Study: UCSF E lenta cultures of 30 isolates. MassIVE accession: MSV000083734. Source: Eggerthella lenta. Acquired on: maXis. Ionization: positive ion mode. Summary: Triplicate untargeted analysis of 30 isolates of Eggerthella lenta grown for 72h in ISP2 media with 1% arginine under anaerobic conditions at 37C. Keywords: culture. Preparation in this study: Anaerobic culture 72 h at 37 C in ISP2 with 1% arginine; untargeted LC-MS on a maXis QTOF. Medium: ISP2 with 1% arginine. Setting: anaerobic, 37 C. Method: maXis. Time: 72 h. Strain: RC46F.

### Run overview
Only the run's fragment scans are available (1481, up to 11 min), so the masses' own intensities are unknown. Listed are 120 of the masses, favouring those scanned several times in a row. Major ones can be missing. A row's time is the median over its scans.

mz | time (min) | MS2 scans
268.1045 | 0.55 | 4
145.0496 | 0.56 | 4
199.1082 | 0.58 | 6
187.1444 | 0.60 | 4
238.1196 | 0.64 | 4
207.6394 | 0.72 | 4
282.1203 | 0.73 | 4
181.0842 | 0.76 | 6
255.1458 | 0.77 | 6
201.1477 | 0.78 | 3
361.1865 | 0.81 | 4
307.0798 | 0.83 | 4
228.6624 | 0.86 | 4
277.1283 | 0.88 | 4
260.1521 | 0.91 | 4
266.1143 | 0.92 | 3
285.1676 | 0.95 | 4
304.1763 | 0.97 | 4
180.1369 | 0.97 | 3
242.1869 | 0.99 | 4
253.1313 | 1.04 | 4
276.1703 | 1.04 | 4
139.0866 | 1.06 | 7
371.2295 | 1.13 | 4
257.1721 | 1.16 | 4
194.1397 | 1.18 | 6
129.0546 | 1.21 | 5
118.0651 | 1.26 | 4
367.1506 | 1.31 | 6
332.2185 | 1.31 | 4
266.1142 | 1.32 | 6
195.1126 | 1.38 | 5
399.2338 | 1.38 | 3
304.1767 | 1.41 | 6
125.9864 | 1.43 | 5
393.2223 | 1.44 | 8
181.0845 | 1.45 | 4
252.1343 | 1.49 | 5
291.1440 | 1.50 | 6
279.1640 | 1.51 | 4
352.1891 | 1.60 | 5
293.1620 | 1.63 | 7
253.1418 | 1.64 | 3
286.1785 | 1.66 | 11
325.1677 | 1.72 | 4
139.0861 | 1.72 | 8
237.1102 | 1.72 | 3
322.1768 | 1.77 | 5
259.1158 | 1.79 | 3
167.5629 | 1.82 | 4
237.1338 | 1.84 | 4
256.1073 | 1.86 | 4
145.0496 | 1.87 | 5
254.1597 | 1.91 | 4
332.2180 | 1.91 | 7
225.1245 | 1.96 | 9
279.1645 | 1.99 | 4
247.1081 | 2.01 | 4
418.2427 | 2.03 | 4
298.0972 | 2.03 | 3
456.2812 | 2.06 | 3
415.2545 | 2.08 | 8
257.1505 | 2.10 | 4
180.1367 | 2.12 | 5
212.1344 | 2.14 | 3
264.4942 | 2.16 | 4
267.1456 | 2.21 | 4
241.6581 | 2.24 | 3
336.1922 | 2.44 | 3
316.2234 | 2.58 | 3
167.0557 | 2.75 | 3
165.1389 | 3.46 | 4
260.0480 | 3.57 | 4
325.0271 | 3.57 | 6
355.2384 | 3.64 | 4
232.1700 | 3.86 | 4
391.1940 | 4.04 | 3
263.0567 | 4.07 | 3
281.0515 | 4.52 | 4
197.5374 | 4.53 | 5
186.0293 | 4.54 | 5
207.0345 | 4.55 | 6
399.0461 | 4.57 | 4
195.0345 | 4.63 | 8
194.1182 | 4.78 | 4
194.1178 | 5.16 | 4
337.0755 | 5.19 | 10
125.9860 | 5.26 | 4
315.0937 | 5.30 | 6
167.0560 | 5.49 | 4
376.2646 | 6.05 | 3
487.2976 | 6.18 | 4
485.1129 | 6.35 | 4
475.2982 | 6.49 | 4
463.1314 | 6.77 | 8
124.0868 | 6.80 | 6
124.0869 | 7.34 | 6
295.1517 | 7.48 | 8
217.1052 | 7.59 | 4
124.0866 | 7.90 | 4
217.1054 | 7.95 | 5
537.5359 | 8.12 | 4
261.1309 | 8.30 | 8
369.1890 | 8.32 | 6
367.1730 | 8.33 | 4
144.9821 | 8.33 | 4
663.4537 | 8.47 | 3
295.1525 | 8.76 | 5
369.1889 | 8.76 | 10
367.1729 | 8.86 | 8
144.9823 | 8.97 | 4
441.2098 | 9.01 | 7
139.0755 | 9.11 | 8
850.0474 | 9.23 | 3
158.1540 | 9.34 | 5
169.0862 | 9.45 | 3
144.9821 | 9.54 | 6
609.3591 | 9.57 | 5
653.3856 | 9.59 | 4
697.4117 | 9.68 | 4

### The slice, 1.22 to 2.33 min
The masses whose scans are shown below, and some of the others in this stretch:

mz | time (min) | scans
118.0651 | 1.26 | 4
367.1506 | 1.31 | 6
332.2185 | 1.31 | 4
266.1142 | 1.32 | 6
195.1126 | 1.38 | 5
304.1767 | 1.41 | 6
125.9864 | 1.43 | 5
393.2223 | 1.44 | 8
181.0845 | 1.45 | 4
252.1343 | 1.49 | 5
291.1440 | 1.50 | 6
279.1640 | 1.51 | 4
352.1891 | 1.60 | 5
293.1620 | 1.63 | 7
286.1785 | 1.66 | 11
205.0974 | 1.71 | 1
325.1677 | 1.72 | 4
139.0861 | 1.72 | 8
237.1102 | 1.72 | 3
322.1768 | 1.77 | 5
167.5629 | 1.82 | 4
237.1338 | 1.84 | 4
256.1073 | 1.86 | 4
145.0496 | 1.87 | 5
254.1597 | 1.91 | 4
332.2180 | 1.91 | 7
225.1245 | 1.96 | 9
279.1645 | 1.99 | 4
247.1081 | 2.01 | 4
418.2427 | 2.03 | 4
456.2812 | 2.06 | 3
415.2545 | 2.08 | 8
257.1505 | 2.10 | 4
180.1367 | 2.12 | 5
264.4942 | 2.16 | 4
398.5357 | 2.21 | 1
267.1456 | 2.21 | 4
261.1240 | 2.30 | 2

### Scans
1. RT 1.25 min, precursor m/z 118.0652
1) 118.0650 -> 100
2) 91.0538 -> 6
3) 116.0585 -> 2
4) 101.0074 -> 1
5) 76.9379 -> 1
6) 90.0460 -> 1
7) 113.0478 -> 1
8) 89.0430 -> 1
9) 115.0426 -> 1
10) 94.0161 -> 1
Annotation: The ion is C8H8N+. Estimated probability 0.99.
Assigned peaks:
  90.0460 C7H6+•
  91.0538 C7H7+ loss of HCN
  118.0650 C8H8N+ (precursor)

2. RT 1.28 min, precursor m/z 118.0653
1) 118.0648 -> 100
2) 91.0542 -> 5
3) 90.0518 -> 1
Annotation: The ion is C8H8N+. Estimated probability 1.00.
Assigned peaks:
  91.0542 C7H7+ loss of HCN
  118.0648 C8H8N+ (precursor)

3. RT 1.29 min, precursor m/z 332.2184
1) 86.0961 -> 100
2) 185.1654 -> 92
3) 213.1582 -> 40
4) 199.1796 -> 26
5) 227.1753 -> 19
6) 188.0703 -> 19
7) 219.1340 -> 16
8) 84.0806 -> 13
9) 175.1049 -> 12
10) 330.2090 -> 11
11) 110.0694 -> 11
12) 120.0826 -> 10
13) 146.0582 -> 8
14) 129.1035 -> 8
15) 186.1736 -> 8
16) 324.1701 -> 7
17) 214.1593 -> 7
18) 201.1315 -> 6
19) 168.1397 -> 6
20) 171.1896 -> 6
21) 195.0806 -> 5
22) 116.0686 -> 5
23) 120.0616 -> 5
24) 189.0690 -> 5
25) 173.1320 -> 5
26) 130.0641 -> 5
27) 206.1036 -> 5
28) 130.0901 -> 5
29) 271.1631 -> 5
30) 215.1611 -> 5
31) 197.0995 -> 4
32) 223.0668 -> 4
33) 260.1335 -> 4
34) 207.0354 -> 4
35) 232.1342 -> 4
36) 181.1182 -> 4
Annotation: Likely formula C15H29N3O5 ([M+H]+, ion C15H30N3O5+). Estimated probability 0.96.
Assigned peaks:
  84.0806 C5H10N+
  86.0961 C5H12N+
  129.1035 C6H13N2O+
  168.1397 C10H18NO+
  173.1320 C13H17+
  181.1182 C6H17N2O4+
  185.1654 C10H21N2O+
  206.1036 C8H16NO5+
  219.1340 C9H19N2O4+
  227.1753 C12H23N2O2+
  232.1342 C14H18NO2+

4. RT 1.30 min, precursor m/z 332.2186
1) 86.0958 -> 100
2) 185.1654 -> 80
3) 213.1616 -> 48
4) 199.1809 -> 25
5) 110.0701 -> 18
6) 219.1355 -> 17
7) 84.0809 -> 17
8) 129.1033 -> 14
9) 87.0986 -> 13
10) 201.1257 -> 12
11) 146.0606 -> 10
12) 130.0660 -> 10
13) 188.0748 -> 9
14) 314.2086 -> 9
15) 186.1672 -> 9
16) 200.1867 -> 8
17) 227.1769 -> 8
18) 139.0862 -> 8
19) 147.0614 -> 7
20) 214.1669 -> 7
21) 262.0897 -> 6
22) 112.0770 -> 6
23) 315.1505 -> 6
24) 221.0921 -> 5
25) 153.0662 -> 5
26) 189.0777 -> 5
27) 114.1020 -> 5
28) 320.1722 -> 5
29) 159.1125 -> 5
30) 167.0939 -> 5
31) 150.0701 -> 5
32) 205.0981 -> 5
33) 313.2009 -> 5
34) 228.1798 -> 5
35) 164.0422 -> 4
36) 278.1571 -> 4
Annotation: Likely formula C15H29N3O5 ([M+H]+, ion C15H30N3O5+). Estimated probability 0.95. Likely class: Polypeptides.
Candidates for C15H29N3O5 [M+H]+, with the chance of each:
  Ile-Val-Thr, CCC(C)C(N)C(=O)NC(C(=O)NC(C(=O)O)C(C)O)C(C)C: 0.26
  Leu-Val-Thr, CC(C)CC(N)C(=O)NC(C(=O)NC(C(=O)O)C(C)O)C(C)C: 0.21
  not listed: 0.53
Assigned peaks:
  84.0809 C5H10N+
  86.0958 C5H12N+
  114.1020 C5H12N3+
  129.1033 C6H13N2O+
  130.0660 C9H8N+
  139.0862 C7H11N2O+
  146.0606 C9H8NO+
  153.0662 C7H9N2O2+
  159.1125 C7H15N2O2+
  185.1654 C10H21N2O+
  199.1809 C11H23N2O+
  201.1257 C12H15N3+•
  219.1355 C9H19N2O4+
  227.1769 C12H23N2O2+
  314.2086 C15H28N3O4+ loss of H2O

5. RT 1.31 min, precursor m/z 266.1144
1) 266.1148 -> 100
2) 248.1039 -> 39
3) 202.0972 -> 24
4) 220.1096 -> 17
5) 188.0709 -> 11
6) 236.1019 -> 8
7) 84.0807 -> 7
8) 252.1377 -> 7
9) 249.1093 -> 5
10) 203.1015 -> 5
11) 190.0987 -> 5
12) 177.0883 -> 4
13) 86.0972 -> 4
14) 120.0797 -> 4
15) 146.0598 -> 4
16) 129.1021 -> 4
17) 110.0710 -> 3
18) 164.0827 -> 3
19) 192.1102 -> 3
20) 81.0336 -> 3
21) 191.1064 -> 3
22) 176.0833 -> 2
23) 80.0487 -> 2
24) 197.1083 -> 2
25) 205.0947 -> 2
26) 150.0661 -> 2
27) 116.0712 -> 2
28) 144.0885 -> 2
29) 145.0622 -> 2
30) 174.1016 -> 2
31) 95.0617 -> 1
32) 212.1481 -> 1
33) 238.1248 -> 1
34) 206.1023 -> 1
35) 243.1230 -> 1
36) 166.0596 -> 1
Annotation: Likely formula C12H15N3O4 ([M+H]+, ion C12H16N3O4+). Estimated probability 0.86.
Assigned peaks:
  80.0487 C5H6N+
  81.0336 C5H5O+
  84.0807 C5H10N+
  86.0972 C5H12N+
  110.0710 C5H8N3+
  116.0712 C5H10NO2+
  129.1021 C6H13N2O+
  146.0598 C9H8NO+
  150.0661 C7H8N3O+
  164.0827 C8H10N3O+
  177.0883 C6H13N2O4+ loss of C6H3N
  188.0709 C11H10NO2+ loss of CH6N2O2
  190.0987 C10H12N3O+ loss of C2H4O3
  202.0972 C11H12N3O+ loss of CH2O2 + H2O
  220.1096 C11H14N3O2+ loss of CH2O2
  236.1019 C11H14N3O3+ loss of CH2O
  248.1039 C12H14N3O3+ loss of H2O
  266.1148 C12H16N3O4+ (precursor)

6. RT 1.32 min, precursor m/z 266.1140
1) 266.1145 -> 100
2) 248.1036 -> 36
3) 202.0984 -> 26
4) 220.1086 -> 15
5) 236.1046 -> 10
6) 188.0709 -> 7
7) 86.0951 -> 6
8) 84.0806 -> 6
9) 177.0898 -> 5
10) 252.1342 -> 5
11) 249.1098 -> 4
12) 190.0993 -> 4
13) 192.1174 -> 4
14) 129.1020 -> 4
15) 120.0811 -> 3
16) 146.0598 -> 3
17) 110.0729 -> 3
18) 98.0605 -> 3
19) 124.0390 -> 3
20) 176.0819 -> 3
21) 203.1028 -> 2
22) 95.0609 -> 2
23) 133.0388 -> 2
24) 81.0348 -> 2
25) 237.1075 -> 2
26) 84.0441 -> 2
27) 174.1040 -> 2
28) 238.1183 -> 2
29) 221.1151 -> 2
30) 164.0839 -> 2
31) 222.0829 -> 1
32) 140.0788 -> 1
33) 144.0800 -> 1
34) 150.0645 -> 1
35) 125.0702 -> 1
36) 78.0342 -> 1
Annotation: Likely formula C12H15N3O4 ([M+H]+, ion C12H16N3O4+). Estimated probability 0.87.
Assigned peaks:
  84.0441 C4H6NO+
  84.0806 C5H10N+
  95.0609 C5H7N2+
  98.0605 C5H8NO+
  120.0811 C8H10N+
  124.0390 C6H6NO2+
  129.1020 C6H13N2O+
  146.0598 C9H8NO+
  176.0819 C9H10N3O+ loss of C3H6O3
  177.0898 C9H11N3O+•
  188.0709 C11H10NO2+ loss of CH6N2O2
  202.0984 C11H12N3O+ loss of CH2O2 + H2O
  220.1086 C11H14N3O2+ loss of CH2O2
  236.1046 C11H14N3O3+ loss of CH2O
  238.1183 C11H16N3O3+ loss of CO
  248.1036 C12H14N3O3+ loss of H2O
  266.1145 C12H16N3O4+ (precursor)

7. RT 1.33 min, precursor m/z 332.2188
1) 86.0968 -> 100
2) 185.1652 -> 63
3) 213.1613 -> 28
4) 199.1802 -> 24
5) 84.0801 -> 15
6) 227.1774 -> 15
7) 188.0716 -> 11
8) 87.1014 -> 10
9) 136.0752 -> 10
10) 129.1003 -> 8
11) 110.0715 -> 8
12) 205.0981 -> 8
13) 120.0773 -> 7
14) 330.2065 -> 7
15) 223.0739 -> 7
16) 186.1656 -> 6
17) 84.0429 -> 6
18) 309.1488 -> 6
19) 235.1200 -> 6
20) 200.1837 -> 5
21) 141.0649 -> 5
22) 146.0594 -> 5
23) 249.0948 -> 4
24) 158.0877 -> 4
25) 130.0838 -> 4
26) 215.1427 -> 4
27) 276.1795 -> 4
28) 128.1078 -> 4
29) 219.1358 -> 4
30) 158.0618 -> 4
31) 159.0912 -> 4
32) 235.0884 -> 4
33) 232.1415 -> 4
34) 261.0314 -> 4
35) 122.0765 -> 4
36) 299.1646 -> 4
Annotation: Likely formula C15H29N3O5 ([M+H]+, ion C15H30N3O5+). Estimated probability 0.96.
Assigned peaks:
  84.0801 C5H10N+
  86.0968 C5H12N+
  110.0715 C5H8N3+
  120.0773 C3H10N3O2+
  136.0752 C8H10NO+
  146.0594 C9H8NO+
  185.1652 C10H21N2O+
  199.1802 C11H23N2O+
  213.1613 C11H21N2O2+
  276.1795 C13H26NO5+ loss of C2H4N2

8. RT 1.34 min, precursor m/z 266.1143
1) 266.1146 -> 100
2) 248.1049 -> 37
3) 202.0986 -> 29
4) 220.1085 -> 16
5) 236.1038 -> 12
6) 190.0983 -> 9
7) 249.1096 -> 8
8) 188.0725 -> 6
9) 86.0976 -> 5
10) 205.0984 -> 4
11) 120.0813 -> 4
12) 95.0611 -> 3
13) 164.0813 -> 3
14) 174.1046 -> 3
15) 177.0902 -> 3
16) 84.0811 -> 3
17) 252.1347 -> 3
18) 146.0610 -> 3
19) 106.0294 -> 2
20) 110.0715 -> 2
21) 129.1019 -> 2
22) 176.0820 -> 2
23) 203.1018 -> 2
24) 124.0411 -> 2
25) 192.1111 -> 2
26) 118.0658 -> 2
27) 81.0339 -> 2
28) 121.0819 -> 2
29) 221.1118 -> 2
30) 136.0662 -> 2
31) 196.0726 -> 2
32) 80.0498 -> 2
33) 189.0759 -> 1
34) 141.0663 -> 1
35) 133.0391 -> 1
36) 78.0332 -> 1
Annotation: Likely formula C12H15N3O4 ([M+H]+, ion C12H16N3O4+). Estimated probability 0.88.
Assigned peaks:
  80.0498 C5H6N+
  81.0339 C5H5O+
  84.0811 C5H10N+
  86.0976 C5H12N+
  95.0611 C5H7N2+
  106.0294 C6H4NO+
  110.0715 C5H8N3+
  118.0658 C8H8N+
  120.0813 C8H10N+
  129.1019 C6H13N2O+
  146.0610 C9H8NO+
  164.0813 C8H10N3O+
  176.0820 C9H10N3O+ loss of C3H6O3
  190.0983 C10H12N3O+ loss of C2H4O3
  196.0726 C8H10N3O3+ loss of C4H6O
  202.0986 C11H12N3O+ loss of CH2O2 + H2O
  205.0984 C11H13N2O2+ loss of CH3NO2
  220.1085 C11H14N3O2+ loss of CH2O2
  236.1038 C11H14N3O3+ loss of CH2O
  248.1049 C12H14N3O3+ loss of H2O
  266.1146 C12H16N3O4+ (precursor)

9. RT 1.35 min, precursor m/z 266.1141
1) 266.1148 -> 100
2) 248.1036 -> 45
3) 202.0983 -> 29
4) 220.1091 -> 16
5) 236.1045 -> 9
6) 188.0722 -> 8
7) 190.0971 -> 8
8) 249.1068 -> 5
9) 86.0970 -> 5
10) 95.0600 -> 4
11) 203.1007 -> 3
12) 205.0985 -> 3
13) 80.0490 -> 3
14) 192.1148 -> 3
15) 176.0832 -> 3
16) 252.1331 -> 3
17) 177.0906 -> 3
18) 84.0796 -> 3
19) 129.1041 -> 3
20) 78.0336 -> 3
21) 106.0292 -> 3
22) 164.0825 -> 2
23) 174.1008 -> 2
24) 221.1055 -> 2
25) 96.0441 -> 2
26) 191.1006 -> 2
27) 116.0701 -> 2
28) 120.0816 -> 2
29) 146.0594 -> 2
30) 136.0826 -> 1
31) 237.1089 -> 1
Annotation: Likely formula C12H15N3O4 ([M+H]+, ion C12H16N3O4+). Estimated probability 0.88.
Assigned peaks:
  78.0336 C5H4N+
  80.0490 C5H6N+
  86.0970 C5H12N+
  95.0600 C5H7N2+
  96.0441 C5H6NO+
  106.0292 C6H4NO+
  164.0825 C8H10N3O+
  177.0906 C11H13O2+ loss of CH3N3O2
  188.0722 C11H10NO2+ loss of CH6N2O2
  190.0971 C10H12N3O+ loss of C2H4O3
  202.0983 C11H12N3O+ loss of CH2O2 + H2O
  205.0985 C11H13N2O2+ loss of CH3NO2
  220.1091 C11H14N3O2+ loss of CH2O2
  236.1045 C11H14N3O3+ loss of CH2O
  248.1036 C12H14N3O3+ loss of H2O
  266.1148 C12H16N3O4+ (precursor)

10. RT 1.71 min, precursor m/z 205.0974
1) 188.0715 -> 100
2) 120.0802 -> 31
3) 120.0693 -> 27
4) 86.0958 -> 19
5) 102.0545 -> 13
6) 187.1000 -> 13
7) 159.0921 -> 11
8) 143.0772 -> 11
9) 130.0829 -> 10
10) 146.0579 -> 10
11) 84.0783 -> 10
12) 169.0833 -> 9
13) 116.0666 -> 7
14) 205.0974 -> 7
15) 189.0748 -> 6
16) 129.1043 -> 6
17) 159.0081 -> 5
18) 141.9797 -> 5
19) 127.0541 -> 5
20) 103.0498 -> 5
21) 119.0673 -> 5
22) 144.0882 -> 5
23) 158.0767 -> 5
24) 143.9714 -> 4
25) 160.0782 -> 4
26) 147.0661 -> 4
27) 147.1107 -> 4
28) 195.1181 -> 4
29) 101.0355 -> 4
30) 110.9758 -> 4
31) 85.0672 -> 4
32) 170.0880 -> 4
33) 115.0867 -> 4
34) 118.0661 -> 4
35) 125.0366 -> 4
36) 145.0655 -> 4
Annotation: The ion is C11H13N2O2+. Estimated probability 1.00.
Assigned peaks:
  102.0545 C4H8NO2+
  103.0498 C3H7N2O2+
  120.0693 C7H8N2+•
  120.0802 C8H10N+ loss of C3H3NO2
  127.0541 C10H7+ loss of CH6N2O2
  159.0921 C10H11N2+ loss of CH2O2
  188.0715 C11H10NO2+ loss of NH3
  205.0974 C11H13N2O2+ (precursor)

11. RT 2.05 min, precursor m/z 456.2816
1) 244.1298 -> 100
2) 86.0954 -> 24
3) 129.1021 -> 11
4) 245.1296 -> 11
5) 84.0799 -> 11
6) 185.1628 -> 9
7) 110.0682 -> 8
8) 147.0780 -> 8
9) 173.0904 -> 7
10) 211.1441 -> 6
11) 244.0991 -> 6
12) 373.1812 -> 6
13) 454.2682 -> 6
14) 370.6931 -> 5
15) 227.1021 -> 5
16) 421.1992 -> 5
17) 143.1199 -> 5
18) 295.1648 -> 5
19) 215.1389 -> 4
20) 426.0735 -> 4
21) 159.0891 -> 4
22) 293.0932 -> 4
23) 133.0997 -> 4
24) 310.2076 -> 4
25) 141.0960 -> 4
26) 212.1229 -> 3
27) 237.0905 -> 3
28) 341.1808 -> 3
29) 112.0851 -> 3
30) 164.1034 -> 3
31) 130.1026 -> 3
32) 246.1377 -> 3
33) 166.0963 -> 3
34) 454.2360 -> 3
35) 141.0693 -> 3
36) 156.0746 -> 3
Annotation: Likely formula C21H37N5O6 ([M+H]+, ion C21H38N5O6+). Estimated probability 0.92.
Assigned peaks:
  129.1021 C6H13N2O+
  211.1441 C11H19N2O2+
  215.1389 C10H19N2O3+
  227.1021 C10H15N2O4+
  244.1298 C10H18N3O4+
  245.1296 C14H17N2O2+
  295.1648 C15H23N2O4+

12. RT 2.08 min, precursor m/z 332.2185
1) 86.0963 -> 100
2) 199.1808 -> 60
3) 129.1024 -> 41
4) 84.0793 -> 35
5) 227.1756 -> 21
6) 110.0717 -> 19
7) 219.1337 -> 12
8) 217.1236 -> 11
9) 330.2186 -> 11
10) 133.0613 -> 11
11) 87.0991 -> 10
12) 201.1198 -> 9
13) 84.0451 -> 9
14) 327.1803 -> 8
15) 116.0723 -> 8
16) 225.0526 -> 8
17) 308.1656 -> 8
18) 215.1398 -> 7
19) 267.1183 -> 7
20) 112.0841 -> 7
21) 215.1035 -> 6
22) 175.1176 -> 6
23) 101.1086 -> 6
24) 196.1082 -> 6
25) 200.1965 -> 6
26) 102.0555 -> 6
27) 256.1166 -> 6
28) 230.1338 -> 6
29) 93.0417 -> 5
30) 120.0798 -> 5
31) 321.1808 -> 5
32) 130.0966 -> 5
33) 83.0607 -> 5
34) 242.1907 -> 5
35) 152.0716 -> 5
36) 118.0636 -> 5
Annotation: Likely formula C15H29N3O5 ([M+H]+, ion C15H30N3O5+). Estimated probability 0.95.
Assigned peaks:
  83.0607 C4H7N2+
  84.0451 C4H6NO+
  86.0963 C5H12N+
  102.0555 C4H8NO2+
  110.0717 C5H8N3+
  129.1024 C6H13N2O+
  133.0613 C4H9N2O3+
  152.0716 C8H10NO2+
  199.1808 C11H23N2O+
  215.1035 C9H15N2O4+
  215.1398 C10H19N2O3+
  217.1236 C14H17O2+
  219.1337 C9H19N2O4+
  227.1756 C12H23N2O2+

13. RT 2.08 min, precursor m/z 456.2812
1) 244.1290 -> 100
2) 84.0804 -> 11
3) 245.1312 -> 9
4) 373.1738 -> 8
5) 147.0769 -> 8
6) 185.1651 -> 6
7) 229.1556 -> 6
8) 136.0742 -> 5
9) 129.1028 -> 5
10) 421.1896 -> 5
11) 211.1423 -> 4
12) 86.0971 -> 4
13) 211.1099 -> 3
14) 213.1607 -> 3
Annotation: Likely formula C21H37N5O6 ([M+H]+, ion C21H38N5O6+). Estimated probability 0.94.
Assigned peaks:
  84.0804 C5H10N+
  129.1028 C6H13N2O+
  147.0769 C5H11N2O3+
  185.1651 C10H21N2O+
  229.1556 C11H21N2O3+
  244.1290 C10H18N3O4+

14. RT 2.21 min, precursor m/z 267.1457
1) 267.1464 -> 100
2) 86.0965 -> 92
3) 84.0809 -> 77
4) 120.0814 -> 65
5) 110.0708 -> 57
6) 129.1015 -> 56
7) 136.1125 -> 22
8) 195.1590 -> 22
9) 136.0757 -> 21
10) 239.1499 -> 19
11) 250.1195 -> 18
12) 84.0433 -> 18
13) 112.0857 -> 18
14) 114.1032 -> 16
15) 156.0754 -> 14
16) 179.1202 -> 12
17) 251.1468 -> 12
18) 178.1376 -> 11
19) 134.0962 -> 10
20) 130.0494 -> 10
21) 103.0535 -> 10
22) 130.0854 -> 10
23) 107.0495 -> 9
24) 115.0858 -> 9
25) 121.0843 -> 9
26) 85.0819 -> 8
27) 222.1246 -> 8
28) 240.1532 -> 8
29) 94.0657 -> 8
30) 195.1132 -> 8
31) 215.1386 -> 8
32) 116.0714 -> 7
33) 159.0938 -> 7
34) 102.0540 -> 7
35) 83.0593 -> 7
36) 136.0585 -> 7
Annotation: Best ion formula, uncertain: C12H19N4O3+. Estimated probability 0.76.
Assigned peaks:
  84.0809 C5H10N+
  86.0965 C5H12N+
  94.0657 C6H8N+
  103.0535 C8H7+
  107.0495 C7H7O+
  110.0708 C5H8N3+
  114.1032 C5H12N3+
  115.0858 C5H11N2O+
  116.0714 C5H10NO2+
  120.0814 C8H10N+
  129.1015 C6H13N2O+
  130.0494 C5H8NO3+
  134.0962 C9H12N+
  136.0757 C8H10NO+
  136.1125 C9H14N+
  195.1132 C10H15N2O2+ loss of C2H4N2O
  222.1246 C11H16N3O2+ loss of CH3NO
  239.1499 C11H19N4O2+ loss of CO
  250.1195 C12H16N3O3+ loss of NH3
  267.1464 C12H19N4O3+ (precursor)

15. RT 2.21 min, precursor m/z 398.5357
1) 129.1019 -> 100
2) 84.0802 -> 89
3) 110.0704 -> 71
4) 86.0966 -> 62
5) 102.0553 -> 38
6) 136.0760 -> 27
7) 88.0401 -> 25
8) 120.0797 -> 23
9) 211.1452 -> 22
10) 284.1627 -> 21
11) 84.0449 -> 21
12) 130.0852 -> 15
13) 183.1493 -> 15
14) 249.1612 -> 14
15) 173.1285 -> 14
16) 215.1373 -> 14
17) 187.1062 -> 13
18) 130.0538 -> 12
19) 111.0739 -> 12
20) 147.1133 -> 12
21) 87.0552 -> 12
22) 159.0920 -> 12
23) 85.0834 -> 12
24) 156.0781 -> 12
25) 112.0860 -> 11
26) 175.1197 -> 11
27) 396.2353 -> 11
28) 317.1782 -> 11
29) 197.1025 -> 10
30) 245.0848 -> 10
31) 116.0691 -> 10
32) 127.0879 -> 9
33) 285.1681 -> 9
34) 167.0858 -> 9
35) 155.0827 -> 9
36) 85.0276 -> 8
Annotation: Fragments with one fitting formula: 159.0920 C10H11N2+, 102.0553 C4H8NO2+, 88.0401 C3H6NO2+, 87.0552 C3H7N2O+, 86.0966 C5H12N+, 84.0802 C5H10N+, 84.0449 C4H6NO+.

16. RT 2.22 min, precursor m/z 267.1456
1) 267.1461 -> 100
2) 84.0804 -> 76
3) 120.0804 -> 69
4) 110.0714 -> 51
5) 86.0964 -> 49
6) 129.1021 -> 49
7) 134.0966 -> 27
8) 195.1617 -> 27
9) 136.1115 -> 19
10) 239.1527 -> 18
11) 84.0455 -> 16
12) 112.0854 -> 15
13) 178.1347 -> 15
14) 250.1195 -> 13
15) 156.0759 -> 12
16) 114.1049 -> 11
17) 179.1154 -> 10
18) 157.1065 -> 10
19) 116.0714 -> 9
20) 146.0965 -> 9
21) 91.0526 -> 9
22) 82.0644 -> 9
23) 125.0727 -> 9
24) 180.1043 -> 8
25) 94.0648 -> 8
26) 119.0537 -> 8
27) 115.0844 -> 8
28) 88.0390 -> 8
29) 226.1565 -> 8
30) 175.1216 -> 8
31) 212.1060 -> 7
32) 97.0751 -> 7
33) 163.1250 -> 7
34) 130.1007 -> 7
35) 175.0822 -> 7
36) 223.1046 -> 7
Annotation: Best ion formula, uncertain: C12H19N4O3+. Estimated probability 0.76.
Assigned peaks:
  82.0644 C5H8N+
  84.0455 C4H6NO+
  84.0804 C5H10N+
  86.0964 C5H12N+
  88.0390 C3H6NO2+
  94.0648 C6H8N+
  110.0714 C5H8N3+
  116.0714 C5H10NO2+
  120.0804 C8H10N+
  129.1021 C6H13N2O+
  134.0966 C9H12N+
  136.1115 C9H14N+
  146.0965 C10H12N+
  175.0822 C5H11N4O3+ loss of C7H8
  178.1347 C10H16N3+ loss of C2H3NO3
  195.1617 C10H19N4+ loss of C2O3
  250.1195 C12H16N3O3+ loss of NH3
  267.1461 C12H19N4O3+ (precursor)

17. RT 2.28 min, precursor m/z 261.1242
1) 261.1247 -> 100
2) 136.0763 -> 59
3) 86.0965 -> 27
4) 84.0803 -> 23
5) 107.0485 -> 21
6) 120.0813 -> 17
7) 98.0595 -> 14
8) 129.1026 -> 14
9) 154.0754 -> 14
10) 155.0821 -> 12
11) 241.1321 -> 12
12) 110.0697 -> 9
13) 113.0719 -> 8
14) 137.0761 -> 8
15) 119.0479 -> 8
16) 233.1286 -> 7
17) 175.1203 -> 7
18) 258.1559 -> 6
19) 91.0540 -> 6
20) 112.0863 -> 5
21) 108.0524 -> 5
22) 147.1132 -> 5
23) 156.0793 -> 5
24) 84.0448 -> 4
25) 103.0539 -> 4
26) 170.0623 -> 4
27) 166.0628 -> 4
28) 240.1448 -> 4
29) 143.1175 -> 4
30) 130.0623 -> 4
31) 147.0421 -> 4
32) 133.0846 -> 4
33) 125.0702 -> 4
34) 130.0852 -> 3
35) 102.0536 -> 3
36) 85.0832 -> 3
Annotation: The ion is C14H17N2O3+. Estimated probability 1.00.
Assigned peaks:
  84.0448 C4H6NO+
  84.0803 C5H10N+
  86.0965 C5H12N+
  91.0540 C7H7+
  98.0595 C5H8NO+
  103.0539 C8H7+
  107.0485 C7H7O+
  113.0719 C5H9N2O+
  120.0813 C8H10N+
  125.0702 C6H9N2O+
  129.1026 C6H13N2O+
  136.0763 C8H10NO+
  155.0821 C7H11N2O2+
  233.1286 C13H17N2O2+ loss of CO
  261.1247 C14H17N2O3+ (precursor)

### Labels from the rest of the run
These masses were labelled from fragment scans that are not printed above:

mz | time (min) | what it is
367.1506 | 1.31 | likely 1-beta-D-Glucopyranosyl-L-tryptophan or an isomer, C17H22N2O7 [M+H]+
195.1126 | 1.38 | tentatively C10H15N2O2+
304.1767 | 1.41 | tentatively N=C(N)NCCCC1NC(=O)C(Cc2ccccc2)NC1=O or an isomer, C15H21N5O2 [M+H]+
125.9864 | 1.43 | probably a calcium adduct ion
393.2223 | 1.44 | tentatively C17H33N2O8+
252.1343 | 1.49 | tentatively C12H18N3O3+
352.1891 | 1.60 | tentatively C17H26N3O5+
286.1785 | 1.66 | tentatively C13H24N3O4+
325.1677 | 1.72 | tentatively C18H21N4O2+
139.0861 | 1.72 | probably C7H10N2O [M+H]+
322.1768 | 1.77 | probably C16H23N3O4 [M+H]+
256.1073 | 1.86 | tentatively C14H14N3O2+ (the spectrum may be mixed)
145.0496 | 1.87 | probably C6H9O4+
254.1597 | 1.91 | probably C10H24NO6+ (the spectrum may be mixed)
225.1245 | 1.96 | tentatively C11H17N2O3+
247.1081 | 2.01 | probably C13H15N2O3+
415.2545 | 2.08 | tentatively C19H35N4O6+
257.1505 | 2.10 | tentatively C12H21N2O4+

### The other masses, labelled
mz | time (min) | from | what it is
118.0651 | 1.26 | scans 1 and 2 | C8H8N+
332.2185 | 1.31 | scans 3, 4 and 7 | probably C15H29N3O5 [M+H]+
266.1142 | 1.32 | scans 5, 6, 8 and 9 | probably C12H15N3O4 [M+H]+
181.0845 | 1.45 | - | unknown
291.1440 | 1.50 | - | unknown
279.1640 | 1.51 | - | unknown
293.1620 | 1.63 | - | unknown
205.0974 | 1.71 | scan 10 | C11H13N2O2+
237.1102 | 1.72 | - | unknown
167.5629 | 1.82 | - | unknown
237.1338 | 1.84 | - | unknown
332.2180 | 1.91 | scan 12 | probably C15H29N3O5 [M+H]+
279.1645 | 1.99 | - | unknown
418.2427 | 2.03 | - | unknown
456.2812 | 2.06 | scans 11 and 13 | probably C21H37N5O6 [M+H]+
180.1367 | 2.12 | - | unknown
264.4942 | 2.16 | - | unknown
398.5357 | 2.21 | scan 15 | unknown
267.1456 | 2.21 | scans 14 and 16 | tentatively C12H19N4O3+
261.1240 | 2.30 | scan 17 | C14H17N2O3+